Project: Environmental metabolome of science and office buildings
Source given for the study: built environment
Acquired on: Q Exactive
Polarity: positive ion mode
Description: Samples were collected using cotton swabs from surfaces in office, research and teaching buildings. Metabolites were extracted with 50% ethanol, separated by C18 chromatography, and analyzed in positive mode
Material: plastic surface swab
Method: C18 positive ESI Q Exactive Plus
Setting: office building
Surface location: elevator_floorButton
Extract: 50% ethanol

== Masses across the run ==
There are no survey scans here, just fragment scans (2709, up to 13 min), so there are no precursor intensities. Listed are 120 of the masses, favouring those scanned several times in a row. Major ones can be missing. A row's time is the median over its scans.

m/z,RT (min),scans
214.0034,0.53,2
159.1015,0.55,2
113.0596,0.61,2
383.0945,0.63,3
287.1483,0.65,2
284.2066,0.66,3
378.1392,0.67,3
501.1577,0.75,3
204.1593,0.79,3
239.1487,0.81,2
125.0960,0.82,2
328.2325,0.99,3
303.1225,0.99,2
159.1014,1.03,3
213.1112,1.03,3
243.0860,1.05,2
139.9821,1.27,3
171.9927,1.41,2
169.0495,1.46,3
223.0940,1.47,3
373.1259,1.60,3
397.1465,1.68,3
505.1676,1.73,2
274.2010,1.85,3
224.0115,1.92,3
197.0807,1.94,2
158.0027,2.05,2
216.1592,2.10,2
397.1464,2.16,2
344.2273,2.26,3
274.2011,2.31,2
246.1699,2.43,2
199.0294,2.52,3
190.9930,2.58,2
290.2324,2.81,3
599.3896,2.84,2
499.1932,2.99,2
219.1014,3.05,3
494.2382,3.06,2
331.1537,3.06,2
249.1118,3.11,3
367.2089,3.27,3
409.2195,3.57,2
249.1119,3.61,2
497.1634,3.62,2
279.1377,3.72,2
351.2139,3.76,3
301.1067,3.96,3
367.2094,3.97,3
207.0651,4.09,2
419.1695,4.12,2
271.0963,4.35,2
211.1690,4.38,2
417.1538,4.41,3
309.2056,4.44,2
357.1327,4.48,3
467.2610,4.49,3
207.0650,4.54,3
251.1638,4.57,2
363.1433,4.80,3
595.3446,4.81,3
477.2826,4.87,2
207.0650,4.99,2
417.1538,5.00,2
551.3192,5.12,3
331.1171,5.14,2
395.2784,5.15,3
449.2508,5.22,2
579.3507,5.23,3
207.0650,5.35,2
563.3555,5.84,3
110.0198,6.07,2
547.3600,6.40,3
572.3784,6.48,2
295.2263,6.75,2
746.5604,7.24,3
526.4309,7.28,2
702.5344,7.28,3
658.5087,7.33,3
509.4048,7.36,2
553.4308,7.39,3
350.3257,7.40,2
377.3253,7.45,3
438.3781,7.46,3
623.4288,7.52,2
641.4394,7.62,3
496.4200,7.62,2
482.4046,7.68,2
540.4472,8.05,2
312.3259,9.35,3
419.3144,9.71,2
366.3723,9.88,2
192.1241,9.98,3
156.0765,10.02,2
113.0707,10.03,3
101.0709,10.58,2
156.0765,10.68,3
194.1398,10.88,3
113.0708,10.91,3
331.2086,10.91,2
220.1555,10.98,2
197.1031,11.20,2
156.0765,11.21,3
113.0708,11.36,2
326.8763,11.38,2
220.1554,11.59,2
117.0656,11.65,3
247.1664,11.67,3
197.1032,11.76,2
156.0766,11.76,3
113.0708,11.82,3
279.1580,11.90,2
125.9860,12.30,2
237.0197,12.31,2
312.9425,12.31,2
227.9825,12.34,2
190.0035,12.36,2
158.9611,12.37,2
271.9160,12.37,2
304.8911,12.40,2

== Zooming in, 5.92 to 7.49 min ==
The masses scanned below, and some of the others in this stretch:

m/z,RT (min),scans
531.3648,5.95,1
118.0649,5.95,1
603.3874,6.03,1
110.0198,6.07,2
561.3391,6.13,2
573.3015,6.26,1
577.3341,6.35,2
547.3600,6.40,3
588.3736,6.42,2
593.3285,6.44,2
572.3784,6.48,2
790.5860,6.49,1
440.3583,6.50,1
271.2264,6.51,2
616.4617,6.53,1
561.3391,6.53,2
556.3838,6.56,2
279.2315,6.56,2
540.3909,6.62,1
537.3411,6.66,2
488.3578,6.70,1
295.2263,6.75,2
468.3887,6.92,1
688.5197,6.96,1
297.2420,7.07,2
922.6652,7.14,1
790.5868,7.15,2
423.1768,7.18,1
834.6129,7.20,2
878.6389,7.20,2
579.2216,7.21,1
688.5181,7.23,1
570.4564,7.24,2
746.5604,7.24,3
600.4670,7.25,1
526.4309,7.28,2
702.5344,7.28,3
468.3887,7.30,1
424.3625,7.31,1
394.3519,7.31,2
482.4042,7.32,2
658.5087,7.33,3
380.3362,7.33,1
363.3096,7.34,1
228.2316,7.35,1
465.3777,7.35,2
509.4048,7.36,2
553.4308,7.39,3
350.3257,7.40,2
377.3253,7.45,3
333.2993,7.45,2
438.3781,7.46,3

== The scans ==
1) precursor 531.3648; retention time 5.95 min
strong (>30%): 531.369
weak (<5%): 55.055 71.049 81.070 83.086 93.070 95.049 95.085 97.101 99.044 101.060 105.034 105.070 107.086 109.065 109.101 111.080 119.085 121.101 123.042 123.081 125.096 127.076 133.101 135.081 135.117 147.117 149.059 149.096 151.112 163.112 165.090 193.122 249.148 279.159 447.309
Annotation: Tentative composition C32H51O6+.
Fragment ions:
- 55.055 C4H7+
- 71.049 C4H7O+
- 81.070 C6H9+
- 83.086 C6H11+
- 93.070 C7H9+
- 95.049 C6H7O+
- 95.085 C7H11+
- 97.101 C7H13+
- 99.044 C5H7O2+
- 101.060 C5H9O2+
- 105.034 C7H5O+
- 105.070 C8H9+
- 107.086 C8H11+
- 109.065 C7H9O+
- 109.101 C8H13+
- 111.080 C7H11O+
- 119.085 C9H11+
- 121.101 C9H13+
- 123.081 C8H11O+
- 125.096 C8H13O+
- 127.076 C7H11O2+
- 133.101 C10H13+
- 135.081 C9H11O+
- 135.117 C10H15+
- 147.117 C11H15+
- 149.059 C9H9O2+
- 149.096 C10H13O+
- 151.112 C10H15O+
- 163.112 C11H15O+
- 165.090 C10H13O2+
- 193.122 C12H17O2+
- 249.148 C15H21O3+
- 279.159 C16H23O4+
- 447.309 C27H43O5+ loss of C5H8O
- 531.369 C32H51O6+ (precursor)

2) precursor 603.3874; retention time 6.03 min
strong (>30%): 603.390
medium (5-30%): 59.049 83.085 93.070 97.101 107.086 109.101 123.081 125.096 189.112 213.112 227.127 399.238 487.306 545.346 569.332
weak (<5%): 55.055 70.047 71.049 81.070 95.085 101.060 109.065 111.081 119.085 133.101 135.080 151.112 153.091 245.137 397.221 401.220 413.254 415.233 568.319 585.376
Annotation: Precursor loses H2O to 585.376. Tentative formulas, best first: C35H55O8+ 0.89. Top candidate: [M+H]+ of C35H54O8. If C35H55O8+: assigned product ions: 545.346 C32H49O7+, 487.306 C29H43O6+, 415.233 C21H35O8+, 413.254 C22H37O7+, 399.238 C21H35O7+, 397.221 C21H33O7+, 245.137 C12H21O5+, 227.127 C12H19O4+, 213.112 C11H17O4+, 189.112 C9H17O4+, 153.091 C9H13O2+, 151.112 C10H15O+, 135.080 C9H11O+, 133.101 C10H13+, 125.096 C8H13O+, 123.081 C8H11O+, 119.085 C9H11+, 111.081 C7H11O+, 109.101 C8H13+, 109.065 C7H9O+, 107.086 C8H11+, 101.060 C5H9O2+, 97.101 C7H13+, 95.085 C7H11+, 93.070 C7H9+, 83.085 C6H11+, 81.070 C6H9+, 71.049 C4H7O+, 59.049 C3H7O+, 55.055 C4H7+.

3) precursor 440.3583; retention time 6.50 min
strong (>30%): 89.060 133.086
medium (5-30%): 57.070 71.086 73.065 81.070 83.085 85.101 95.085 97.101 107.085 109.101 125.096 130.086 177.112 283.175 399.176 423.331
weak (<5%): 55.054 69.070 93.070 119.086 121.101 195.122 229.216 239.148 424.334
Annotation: Tentatively CCCCCCCCCCOCCOCCOCCOCCOCCOCCO or a related isomer (C22H46O7, [M+NH4]+). Class: Organooxygen compounds.
Fragment ions:
- 57.070 C4H9+
- 71.086 C5H11+
- 73.065 C4H9O+
- 81.070 C6H9+
- 83.085 C6H11+
- 85.101 C6H13+
- 89.060 C4H9O2+
- 93.070 C7H9+
- 95.085 C7H11+
- 97.101 C7H13+
- 107.085 C8H11+
- 109.101 C8H13+
- 121.101 C9H13+
- 125.096 C8H13O+
- 133.086 C6H13O3+
- 177.112 C8H17O4+
- 229.216 C14H29O2+
- 283.175 C12H27O7+
- 423.331 C22H47O7+ loss of NH3

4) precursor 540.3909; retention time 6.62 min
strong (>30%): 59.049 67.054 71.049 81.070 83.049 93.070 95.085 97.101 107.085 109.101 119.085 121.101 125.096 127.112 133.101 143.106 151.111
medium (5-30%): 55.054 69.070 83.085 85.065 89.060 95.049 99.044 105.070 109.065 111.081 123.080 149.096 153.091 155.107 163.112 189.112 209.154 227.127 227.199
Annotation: Low-mass fragments fit 163.112 C11H15O+, 155.107 C9H15O2+, 151.111 C10H15O+, 149.096 C10H13O+, 143.106 C8H15O2+, 133.101 C10H13+, 127.112 C8H15O+, 125.096 C8H13O+, 123.080 C8H11O+, 121.101 C9H13+, 119.085 C9H11+, 111.081 C7H11O+, 109.101 C8H13+, 109.065 C7H9O+, 107.085 C8H11+, 105.070 C8H9+, 99.044 C5H7O2+, 97.101 C7H13+, 95.085 C7H11+, 95.049 C6H7O+, 93.070 C7H9+, 89.060 C4H9O2+, 85.065 C5H9O+, 83.085 C6H11+, 83.049 C5H7O+, 81.070 C6H9+, 71.049 C4H7O+, 69.070 C5H9+, 67.054 C5H7+, 59.049 C3H7O+, 55.054 C4H7+. Possible markers: 89.060 (polyethylene glycol unit).

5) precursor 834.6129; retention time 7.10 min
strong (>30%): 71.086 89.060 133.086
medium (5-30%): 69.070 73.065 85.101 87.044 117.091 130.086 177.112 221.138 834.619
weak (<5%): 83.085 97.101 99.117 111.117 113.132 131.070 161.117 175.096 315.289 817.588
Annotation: Tentatively CCCCCCCCCCCCCOCCOCCOCCOCCOCCOCCOCCOCCOCCOCCOCCOCCOCCOCCO or a related isomer (C41H84O15, [M+NH4]+). Class: Organooxygen compounds.
Fragment ions:
- 69.070 C5H9+
- 71.086 C5H11+
- 73.065 C4H9O+
- 85.101 C6H13+
- 87.044 C4H7O2+
- 89.060 C4H9O2+
- 99.117 C7H15+
- 113.132 C8H17+
- 117.091 C6H13O2+
- 131.070 C6H11O3+
- 133.086 C6H13O3+
- 177.112 C8H17O4+
- 221.138 C10H21O5+
- 817.588 C41H85O15+ loss of NH3
- 834.619 C41H88NO15+ (precursor)
Chance of each structure for C41H84O15 [M+NH4]+:
- 0.37 CCCCCCCCCCCCCOCCOCCOCCOCCOCCOCCOCCOCCOCCOCCOCCOCCOCCOCCO
- 0.05 CC(C)CCCCCCCCCCOCCOCCOCCOCCOCCOCCOCCOCCOCCOCCOCCOCCOCCOCCO
- 0.58 none of these

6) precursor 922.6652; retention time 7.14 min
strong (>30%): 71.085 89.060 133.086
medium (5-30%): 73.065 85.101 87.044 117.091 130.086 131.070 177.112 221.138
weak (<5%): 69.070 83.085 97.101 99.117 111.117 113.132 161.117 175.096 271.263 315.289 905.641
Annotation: Likely formula C45H92O17 ([M+NH4]+, ion C45H96NO17+). Class: Organooxygen compounds.
Fragment ions:
- 71.085 C5H11+
- 73.065 C4H9O+
- 85.101 C6H13+
- 87.044 C4H7O2+
- 89.060 C4H9O2+
- 99.117 C7H15+
- 111.117 C8H15+
- 117.091 C6H13O2+
- 131.070 C6H11O3+
- 133.086 C6H13O3+
- 161.117 C8H17O3+
- 177.112 C8H17O4+
- 221.138 C10H21O5+
- 315.289 C19H39O3+
Chance of each structure for C45H92O17 [M+NH4]+:
- 0.17 CCCCCCCCCCOCC(C)OCC(C)OCC(C)OCCOCCOCCOCCOCCOCCOCCOCCOCCOCCOCCOCCOCCO (in silico)
- 0.83 none of these

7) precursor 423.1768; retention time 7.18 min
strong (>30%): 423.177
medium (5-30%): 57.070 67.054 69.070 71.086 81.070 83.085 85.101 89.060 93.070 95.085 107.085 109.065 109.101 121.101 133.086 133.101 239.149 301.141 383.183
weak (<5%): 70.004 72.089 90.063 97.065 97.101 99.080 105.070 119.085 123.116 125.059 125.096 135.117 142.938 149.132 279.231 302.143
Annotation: Likely formula C23H28O6 ([M+Na]+, ion C23H28NaO6+). This scan alone may not settle the call.
Fragment ions:
- 57.070 C4H9+
- 67.054 C5H7+
- 69.070 C5H9+
- 71.086 C5H11+
- 81.070 C6H9+
- 83.085 C6H11+
- 85.101 C6H13+
- 93.070 C7H9+
- 95.085 C7H11+
- 97.065 C6H9O+
- 97.101 C7H13+
- 99.080 C6H11O+
- 105.070 C8H9+
- 107.085 C8H11+
- 109.065 C7H9O+
- 109.101 C8H13+
- 119.085 C9H11+
- 121.101 C9H13+
- 123.116 C9H15+
- 125.059 C7H9O2+
- 125.096 C8H13O+
- 133.101 C10H13+
- 135.117 C10H15+
- 149.132 C11H17+
- 301.141 C16H22NaO4+
- 423.177 C23H28NaO6+ (precursor)

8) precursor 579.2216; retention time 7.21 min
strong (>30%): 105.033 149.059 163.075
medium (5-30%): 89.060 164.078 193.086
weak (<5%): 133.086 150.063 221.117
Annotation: Tentative composition C32H35O10+. Another ion of the same compound would help confirm this.
Fragment ions:
- 89.060 C4H9O2+
- 105.033 C7H5O+
- 149.059 C9H9O2+
- 163.075 C10H11O2+
- 193.086 C11H13O3+

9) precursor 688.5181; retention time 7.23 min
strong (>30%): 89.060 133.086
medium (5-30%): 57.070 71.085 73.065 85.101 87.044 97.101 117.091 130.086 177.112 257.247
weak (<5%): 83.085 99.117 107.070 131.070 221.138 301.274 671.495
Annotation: Tentatively CCCCCCCCCCCCOCCOCCOCCOCCOCCOCCOCCOCCOCCOCCOCCO or a related isomer (C34H70O12, [M+NH4]+). Class: Organooxygen compounds.
Fragment ions:
- 57.070 C4H9+
- 71.085 C5H11+
- 73.065 C4H9O+
- 85.101 C6H13+
- 87.044 C4H7O2+
- 89.060 C4H9O2+
- 97.101 C7H13+
- 117.091 C6H13O2+
- 133.086 C6H13O3+
- 177.112 C8H17O4+
- 221.138 C10H21O5+
- 257.247 C16H33O2+
- 301.274 C18H37O3+
- 671.495 C34H71O12+ loss of NH3

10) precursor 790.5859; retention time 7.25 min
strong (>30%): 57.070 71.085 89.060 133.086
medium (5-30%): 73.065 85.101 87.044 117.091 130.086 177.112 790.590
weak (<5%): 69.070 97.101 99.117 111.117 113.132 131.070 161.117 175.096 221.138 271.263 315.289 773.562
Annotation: Likely formula C39H80O14 ([M+NH4]+, ion C39H84NO14+). Class: Organooxygen compounds.
Fragment ions:
- 57.070 C4H9+
- 69.070 C5H9+
- 71.085 C5H11+
- 73.065 C4H9O+
- 85.101 C6H13+
- 87.044 C4H7O2+
- 89.060 C4H9O2+
- 99.117 C7H15+
- 113.132 C8H17+
- 117.091 C6H13O2+
- 131.070 C6H11O3+
- 133.086 C6H13O3+
- 177.112 C8H17O4+
- 221.138 C10H21O5+
- 315.289 C19H39O3+
- 790.590 C39H84NO14+ (precursor)
Chance of each structure for C39H80O14 [M+NH4]+:
- 0.26 CCCCCCCCCCCCCOCCOCCOCCOCCOCCOCCOCCOCCOCCOCCOCCOCCOCCO
- 0.05 CC(C)CCCCCCCCCCOCCOCCOCCOCCOCCOCCOCCOCCOCCOCCOCCOCCOCCO
- 0.69 none of these

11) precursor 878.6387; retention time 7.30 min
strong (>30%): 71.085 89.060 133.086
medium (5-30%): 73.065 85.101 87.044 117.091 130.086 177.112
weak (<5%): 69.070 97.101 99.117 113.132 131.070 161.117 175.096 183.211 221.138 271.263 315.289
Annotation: Tentatively CCCCCCCCCCCCCOCCOCCOCCOCCOCCOCCOCCOCCOCCOCCOCCOCCOCCOCCOCCO or a related isomer (C43H88O16, [M+NH4]+).
Fragment ions:
- 71.085 C5H11+
- 73.065 C4H9O+
- 85.101 C6H13+
- 87.044 C4H7O2+
- 89.060 C4H9O2+
- 117.091 C6H13O2+
- 131.070 C6H11O3+
- 133.086 C6H13O3+
- 177.112 C8H17O4+
- 221.138 C10H21O5+
Chance of each structure for C43H88O16 [M+NH4]+:
- 0.28 CCCCCCCCCCCCCOCCOCCOCCOCCOCCOCCOCCOCCOCCOCCOCCOCCOCCOCCOCCO
- 0.07 CC(C)CCCCCCCCCCOCCOCCOCCOCCOCCOCCOCCOCCOCCOCCOCCOCCOCCOCCOCCO
- 0.65 none of these

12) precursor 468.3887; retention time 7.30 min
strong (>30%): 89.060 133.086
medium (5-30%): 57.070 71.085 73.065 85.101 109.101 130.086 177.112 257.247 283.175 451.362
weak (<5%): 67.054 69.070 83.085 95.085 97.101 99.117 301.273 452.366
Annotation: Tentatively Hexaethylene glycol monododecyl ether, CCCCCCCCCCCCOCCOCCOCCOCCOCCOCCO or a related isomer (C24H50O7, [M+NH4]+). Class: Organooxygen compounds.
Fragment ions:
- 57.070 C4H9+
- 67.054 C5H7+
- 71.085 C5H11+
- 73.065 C4H9O+
- 85.101 C6H13+
- 97.101 C7H13+
- 109.101 C8H13+
- 257.247 C16H33O2+
- 283.175 C12H27O7+
- 451.362 C24H51O7+ loss of NH3

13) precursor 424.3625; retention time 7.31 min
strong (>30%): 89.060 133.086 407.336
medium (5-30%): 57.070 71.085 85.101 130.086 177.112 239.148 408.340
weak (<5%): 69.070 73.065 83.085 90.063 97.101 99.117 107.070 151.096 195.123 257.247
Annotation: Tentatively Laureth-5, CCCCCCCCCCCCOCCOCCOCCOCCOCCO or a related isomer (C22H46O6, [M+NH4]+). Class: Organooxygen compounds.
Fragment ions:
- 57.070 C4H9+
- 69.070 C5H9+
- 71.085 C5H11+
- 73.065 C4H9O+
- 85.101 C6H13+
- 107.070 C4H11O3+
- 239.148 C10H23O6+
- 407.336 C22H47O6+ loss of NH3

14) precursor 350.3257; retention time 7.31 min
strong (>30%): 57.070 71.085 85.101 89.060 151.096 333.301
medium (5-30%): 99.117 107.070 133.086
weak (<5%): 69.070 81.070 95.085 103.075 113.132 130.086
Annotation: Tentatively 2-[2-(2-tridecoxyethoxy)ethoxy]ethanol, CCCCCCCCCCCCCOCCOCCOCCO or a related isomer (C19H40O4, [M+NH4]+). Class: Organooxygen compounds.
Fragment ions:
- 57.070 C4H9+
- 71.085 C5H11+
- 81.070 C6H9+
- 85.101 C6H13+
- 95.085 C7H11+
- 99.117 C7H15+
- 103.075 C5H11O2+
- 107.070 C4H11O3+
- 113.132 C8H17+
- 151.096 C6H15O4+

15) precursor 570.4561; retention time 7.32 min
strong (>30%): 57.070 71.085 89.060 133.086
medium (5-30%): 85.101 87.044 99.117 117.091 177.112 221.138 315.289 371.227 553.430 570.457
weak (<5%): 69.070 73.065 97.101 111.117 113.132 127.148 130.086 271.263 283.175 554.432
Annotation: Tentatively CCCCCCCCCCCCCOCCOCCOCCOCCOCCOCCOCCOCCO or a related isomer (C29H60O9, [M+NH4]+). Class: Organooxygen compounds.
Fragment ions:
- 57.070 C4H9+
- 71.085 C5H11+
- 73.065 C4H9O+
- 85.101 C6H13+
- 87.044 C4H7O2+
- 89.060 C4H9O2+
- 99.117 C7H15+
- 113.132 C8H17+
- 117.091 C6H13O2+
- 133.086 C6H13O3+
- 177.112 C8H17O4+
- 221.138 C10H21O5+
- 271.263 C17H35O2+
- 371.227 C16H35O9+
- 553.430 C29H61O9+ loss of NH3
- 570.457 C29H64NO9+ (precursor)
Chance of each structure for C29H60O9 [M+NH4]+:
- 0.41 CCCCCCCCCCCCCOCCOCCOCCOCCOCCOCCOCCOCCO
- 0.10 CC(C)CCCCCCCCCCOCCOCCOCCOCCOCCOCCOCCOCCO
- 0.49 none of these

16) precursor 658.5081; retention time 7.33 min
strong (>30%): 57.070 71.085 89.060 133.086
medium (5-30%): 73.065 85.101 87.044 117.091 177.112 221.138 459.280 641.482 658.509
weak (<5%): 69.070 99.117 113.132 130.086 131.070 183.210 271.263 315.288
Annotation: Tentatively C13-Alcohol-10-ethoxylate, CCCCCCCCCCCCCOCCOCCOCCOCCOCCOCCOCCOCCOCCOCCO or a related isomer (C33H68O11, [M+NH4]+). Class: Organooxygen compounds.
Fragment ions:
- 57.070 C4H9+
- 71.085 C5H11+
- 73.065 C4H9O+
- 85.101 C6H13+
- 87.044 C4H7O2+
- 89.060 C4H9O2+
- 99.117 C7H15+
- 113.132 C8H17+
- 117.091 C6H13O2+
- 133.086 C6H13O3+
- 177.112 C8H17O4+
- 221.138 C10H21O5+
- 315.288 C19H39O3+
- 459.280 C20H43O11+
- 641.482 C33H69O11+ loss of NH3
- 658.509 C33H72NO11+ (precursor)
Chance of each structure for C33H68O11 [M+NH4]+:
- 0.38 C13-Alcohol-10-ethoxylate, CCCCCCCCCCCCCOCCOCCOCCOCCOCCOCCOCCOCCOCCOCCO
- 0.04 CC(C)CCCCCCCCCCOCCOCCOCCOCCOCCOCCOCCOCCOCCOCCO
- 0.58 none of these

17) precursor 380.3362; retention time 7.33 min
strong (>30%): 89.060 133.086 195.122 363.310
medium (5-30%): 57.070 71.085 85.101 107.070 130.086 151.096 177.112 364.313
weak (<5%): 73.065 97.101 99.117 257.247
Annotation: Likely 3,6,9,12-Tetraoxatetracosan-1-ol, CCCCCCCCCCCCOCCOCCOCCOCCO or a close isomer (C20H42O5, [M+NH4]+). Class: Organooxygen compounds.
Fragment ions:
- 57.070 C4H9+
- 71.085 C5H11+
- 85.101 C6H13+
- 107.070 C4H11O3+
- 151.096 C6H15O4+
- 195.122 C8H19O5+
- 363.310 C20H43O5+ loss of NH3

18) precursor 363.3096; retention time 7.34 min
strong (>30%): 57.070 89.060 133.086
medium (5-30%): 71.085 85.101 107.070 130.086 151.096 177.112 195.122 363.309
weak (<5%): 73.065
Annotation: Comes out with scan 17, and the two masses fit one molecule, C20H42O5, as [M+NH4]+ there and [M+H]+ here. Level 2: 3,6,9,12-Tetraoxatetracosan-1-ol | C20H42O5 | [M+H]+ | O(CCOCCCCCCCCCCCC)CCOCCOCCO Branching and double-bond position are not determined by this spectrum.
Fragment ions:
- 57.070 C4H9+
- 71.085 C5H11+
- 73.065 C4H9O+
- 85.101 C6H13+
- 107.070 C4H11O3+
- 151.096 C6H15O4+
- 195.122 C8H19O5+
- 363.309 C20H43O5+ (precursor)

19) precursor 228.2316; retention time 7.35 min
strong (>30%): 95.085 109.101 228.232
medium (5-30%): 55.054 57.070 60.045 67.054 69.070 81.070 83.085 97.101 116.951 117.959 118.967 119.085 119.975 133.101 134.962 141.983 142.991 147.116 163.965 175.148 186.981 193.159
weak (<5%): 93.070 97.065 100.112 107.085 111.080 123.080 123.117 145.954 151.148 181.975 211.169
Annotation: Tentative composition C14H30NO+.
Fragment ions:
- 55.054 C4H7+
- 57.070 C4H9+
- 60.045 C2H6NO+
- 67.054 C5H7+
- 69.070 C5H9+
- 81.070 C6H9+
- 83.085 C6H11+
- 93.070 C7H9+
- 95.085 C7H11+
- 97.065 C6H9O+
- 97.101 C7H13+
- 100.112 C6H14N+
- 107.085 C8H11+
- 109.101 C8H13+
- 111.080 C7H11O+
- 123.117 C9H15+
- 151.148 C11H19+
- 228.232 C14H30NO+ (precursor)
Chance of each structure for C14H29NO [M+H]+:
- 0.07 N-dodecylacetamide, CCCCCCCCCCCCNC(C)=O
- 0.04 Tetradecanamide, CCCCCCCCCCCCCC(N)=O
- 0.89 none of these

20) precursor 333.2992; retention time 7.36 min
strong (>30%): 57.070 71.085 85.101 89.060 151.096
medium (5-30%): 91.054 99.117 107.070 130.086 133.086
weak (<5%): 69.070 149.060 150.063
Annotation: Appears at about the same time as scan 14, and together they fit one molecule, C19H40O4, as [M+NH4]+ there and [M+H]+ here. Tentatively 2-[2-(2-tridecoxyethoxy)ethoxy]ethanol, CCCCCCCCCCCCCOCCOCCOCCO or a related isomer (C19H40O4, [M+H]+). Class: Organooxygen compounds.
Fragment ions:
- 57.070 C4H9+
- 69.070 C5H9+
- 71.085 C5H11+
- 85.101 C6H13+
- 91.054 C7H7+
- 99.117 C7H15+
- 107.070 C4H11O3+
- 151.096 C6H15O4+

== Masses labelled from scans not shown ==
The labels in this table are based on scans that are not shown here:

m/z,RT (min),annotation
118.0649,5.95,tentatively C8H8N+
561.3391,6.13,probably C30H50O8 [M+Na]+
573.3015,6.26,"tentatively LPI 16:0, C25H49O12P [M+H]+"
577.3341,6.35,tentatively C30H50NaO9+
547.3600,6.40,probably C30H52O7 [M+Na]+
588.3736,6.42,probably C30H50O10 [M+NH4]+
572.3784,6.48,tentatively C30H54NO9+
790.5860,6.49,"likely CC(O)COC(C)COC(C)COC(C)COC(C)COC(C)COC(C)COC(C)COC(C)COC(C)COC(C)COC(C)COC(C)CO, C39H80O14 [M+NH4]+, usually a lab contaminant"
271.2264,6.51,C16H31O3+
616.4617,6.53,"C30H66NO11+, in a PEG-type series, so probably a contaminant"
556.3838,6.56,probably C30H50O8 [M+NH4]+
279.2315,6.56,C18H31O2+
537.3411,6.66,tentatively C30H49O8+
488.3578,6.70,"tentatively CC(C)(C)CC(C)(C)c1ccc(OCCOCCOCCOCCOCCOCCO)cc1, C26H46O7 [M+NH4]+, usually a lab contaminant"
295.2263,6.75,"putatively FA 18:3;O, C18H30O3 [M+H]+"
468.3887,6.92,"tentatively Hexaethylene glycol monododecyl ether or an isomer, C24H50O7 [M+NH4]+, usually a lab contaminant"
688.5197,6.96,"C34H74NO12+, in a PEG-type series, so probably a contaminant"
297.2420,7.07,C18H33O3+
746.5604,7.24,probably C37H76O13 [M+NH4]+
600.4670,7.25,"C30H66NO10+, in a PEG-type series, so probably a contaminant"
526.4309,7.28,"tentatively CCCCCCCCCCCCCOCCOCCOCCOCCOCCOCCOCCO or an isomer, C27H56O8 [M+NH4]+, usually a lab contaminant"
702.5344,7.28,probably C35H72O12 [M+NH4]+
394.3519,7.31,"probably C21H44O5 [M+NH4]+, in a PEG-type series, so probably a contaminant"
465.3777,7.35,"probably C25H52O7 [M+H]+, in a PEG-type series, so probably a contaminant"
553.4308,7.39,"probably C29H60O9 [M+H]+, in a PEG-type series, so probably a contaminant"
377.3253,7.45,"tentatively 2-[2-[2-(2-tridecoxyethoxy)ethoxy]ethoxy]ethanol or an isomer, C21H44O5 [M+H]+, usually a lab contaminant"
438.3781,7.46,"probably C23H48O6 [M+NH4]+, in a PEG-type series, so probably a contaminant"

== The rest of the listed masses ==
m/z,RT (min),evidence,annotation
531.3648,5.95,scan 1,tentatively C32H51O6+
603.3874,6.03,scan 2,unknown
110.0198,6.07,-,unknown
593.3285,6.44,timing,probably [M+Na]+ of the molecule that gives 588.3736 (C30H50O10)
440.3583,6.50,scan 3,"tentatively CCCCCCCCCCOCCOCCOCCOCCOCCOCCO or an isomer, C22H46O7 [M+NH4]+, usually a lab contaminant"
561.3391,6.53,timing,probably [M+Na]+ of the molecule that gives 556.3838 (C30H50O8)
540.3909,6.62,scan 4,unknown
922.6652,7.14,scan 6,probably C45H92O17 [M+NH4]+
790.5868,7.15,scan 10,probably C39H80O14 [M+NH4]+
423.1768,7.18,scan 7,probably C23H28O6 [M+Na]+
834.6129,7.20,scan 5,"tentatively CCCCCCCCCCCCCOCCOCCOCCOCCOCCOCCOCCOCCOCCOCCOCCOCCOCCOCCO or an isomer, C41H84O15 [M+NH4]+, usually a lab contaminant"
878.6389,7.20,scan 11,"tentatively CCCCCCCCCCCCCOCCOCCOCCOCCOCCOCCOCCOCCOCCOCCOCCOCCOCCOCCOCCO or an isomer, C43H88O16 [M+NH4]+, usually a lab contaminant"
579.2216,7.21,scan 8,tentatively C32H35O10+
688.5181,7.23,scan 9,"tentatively CCCCCCCCCCCCOCCOCCOCCOCCOCCOCCOCCOCCOCCOCCOCCO or an isomer, C34H70O12 [M+NH4]+, usually a lab contaminant"
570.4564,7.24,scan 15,"tentatively CCCCCCCCCCCCCOCCOCCOCCOCCOCCOCCOCCOCCO or an isomer, C29H60O9 [M+NH4]+, usually a lab contaminant"
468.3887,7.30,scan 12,"tentatively Hexaethylene glycol monododecyl ether or an isomer, C24H50O7 [M+NH4]+, usually a lab contaminant"
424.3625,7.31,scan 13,"tentatively Laureth-5 or an isomer, C22H46O6 [M+NH4]+, usually a lab contaminant"
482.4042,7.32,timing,"probably [M+NH4]+ of the molecule that gives 465.3777 (C25H52O7), in a PEG-type series, so probably a contaminant"
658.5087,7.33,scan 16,"tentatively C13-Alcohol-10-ethoxylate or an isomer, C33H68O11 [M+NH4]+, usually a lab contaminant"
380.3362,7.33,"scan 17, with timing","probably [M+NH4]+ of the molecule that gives 363.3096 (putatively 3,6,9,12-Tetraoxatetracosan-1-ol or an isomer), usually a lab contaminant"
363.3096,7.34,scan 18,"putatively 3,6,9,12-Tetraoxatetracosan-1-ol or an isomer, C20H42O5 [M+H]+, usually a lab contaminant"
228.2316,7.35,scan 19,tentatively C14H30NO+
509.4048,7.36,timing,"probably [M+H]+ of the molecule that gives 526.4309 (tentatively CCCCCCCCCCCCCOCCOCCOCCOCCOCCOCCOCCO or an isomer), usually a lab contaminant"
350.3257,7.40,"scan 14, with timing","probably [M+NH4]+ of the molecule that gives 333.2993 (tentatively 2-[2-(2-tridecoxyethoxy)ethoxy]ethanol or an isomer), usually a lab contaminant"
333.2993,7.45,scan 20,"tentatively 2-[2-(2-tridecoxyethoxy)ethoxy]ethanol or an isomer, C19H40O4 [M+H]+, usually a lab contaminant"

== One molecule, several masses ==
- At 6.42 min, 2 masses probably come from one molecule, C30H50O10: 588.3736 [M+NH4]+ and 593.3285 [M+Na]+.
- At 6.56 min, 2 masses probably come from one molecule, C30H50O8: 556.3838 [M+NH4]+ and 561.3391 [M+Na]+.
- At 7.28 min, 2 masses probably come from one molecule, tentatively CCCCCCCCCCCCCOCCOCCOCCOCCOCCOCCOCCO or an isomer (C27H56O8), usually a lab contaminant: 526.4309 [M+NH4]+ and 509.4048 [M+H]+.
- At 7.34 min, 2 masses probably come from one molecule, putatively 3,6,9,12-Tetraoxatetracosan-1-ol or an isomer (C20H42O5), usually a lab contaminant: 363.3096 [M+H]+ and 380.3362 [M+NH4]+.
- At 7.35 min, 2 masses probably come from one molecule, C25H52O7, in a PEG-type series, so probably a contaminant: 465.3777 [M+H]+ and 482.4042 [M+NH4]+.
- At 7.45 min, 2 masses probably come from one molecule, tentatively 2-[2-(2-tridecoxyethoxy)ethoxy]ethanol or an isomer (C19H40O4), usually a lab contaminant: 333.2993 [M+H]+ and 350.3257 [M+NH4]+.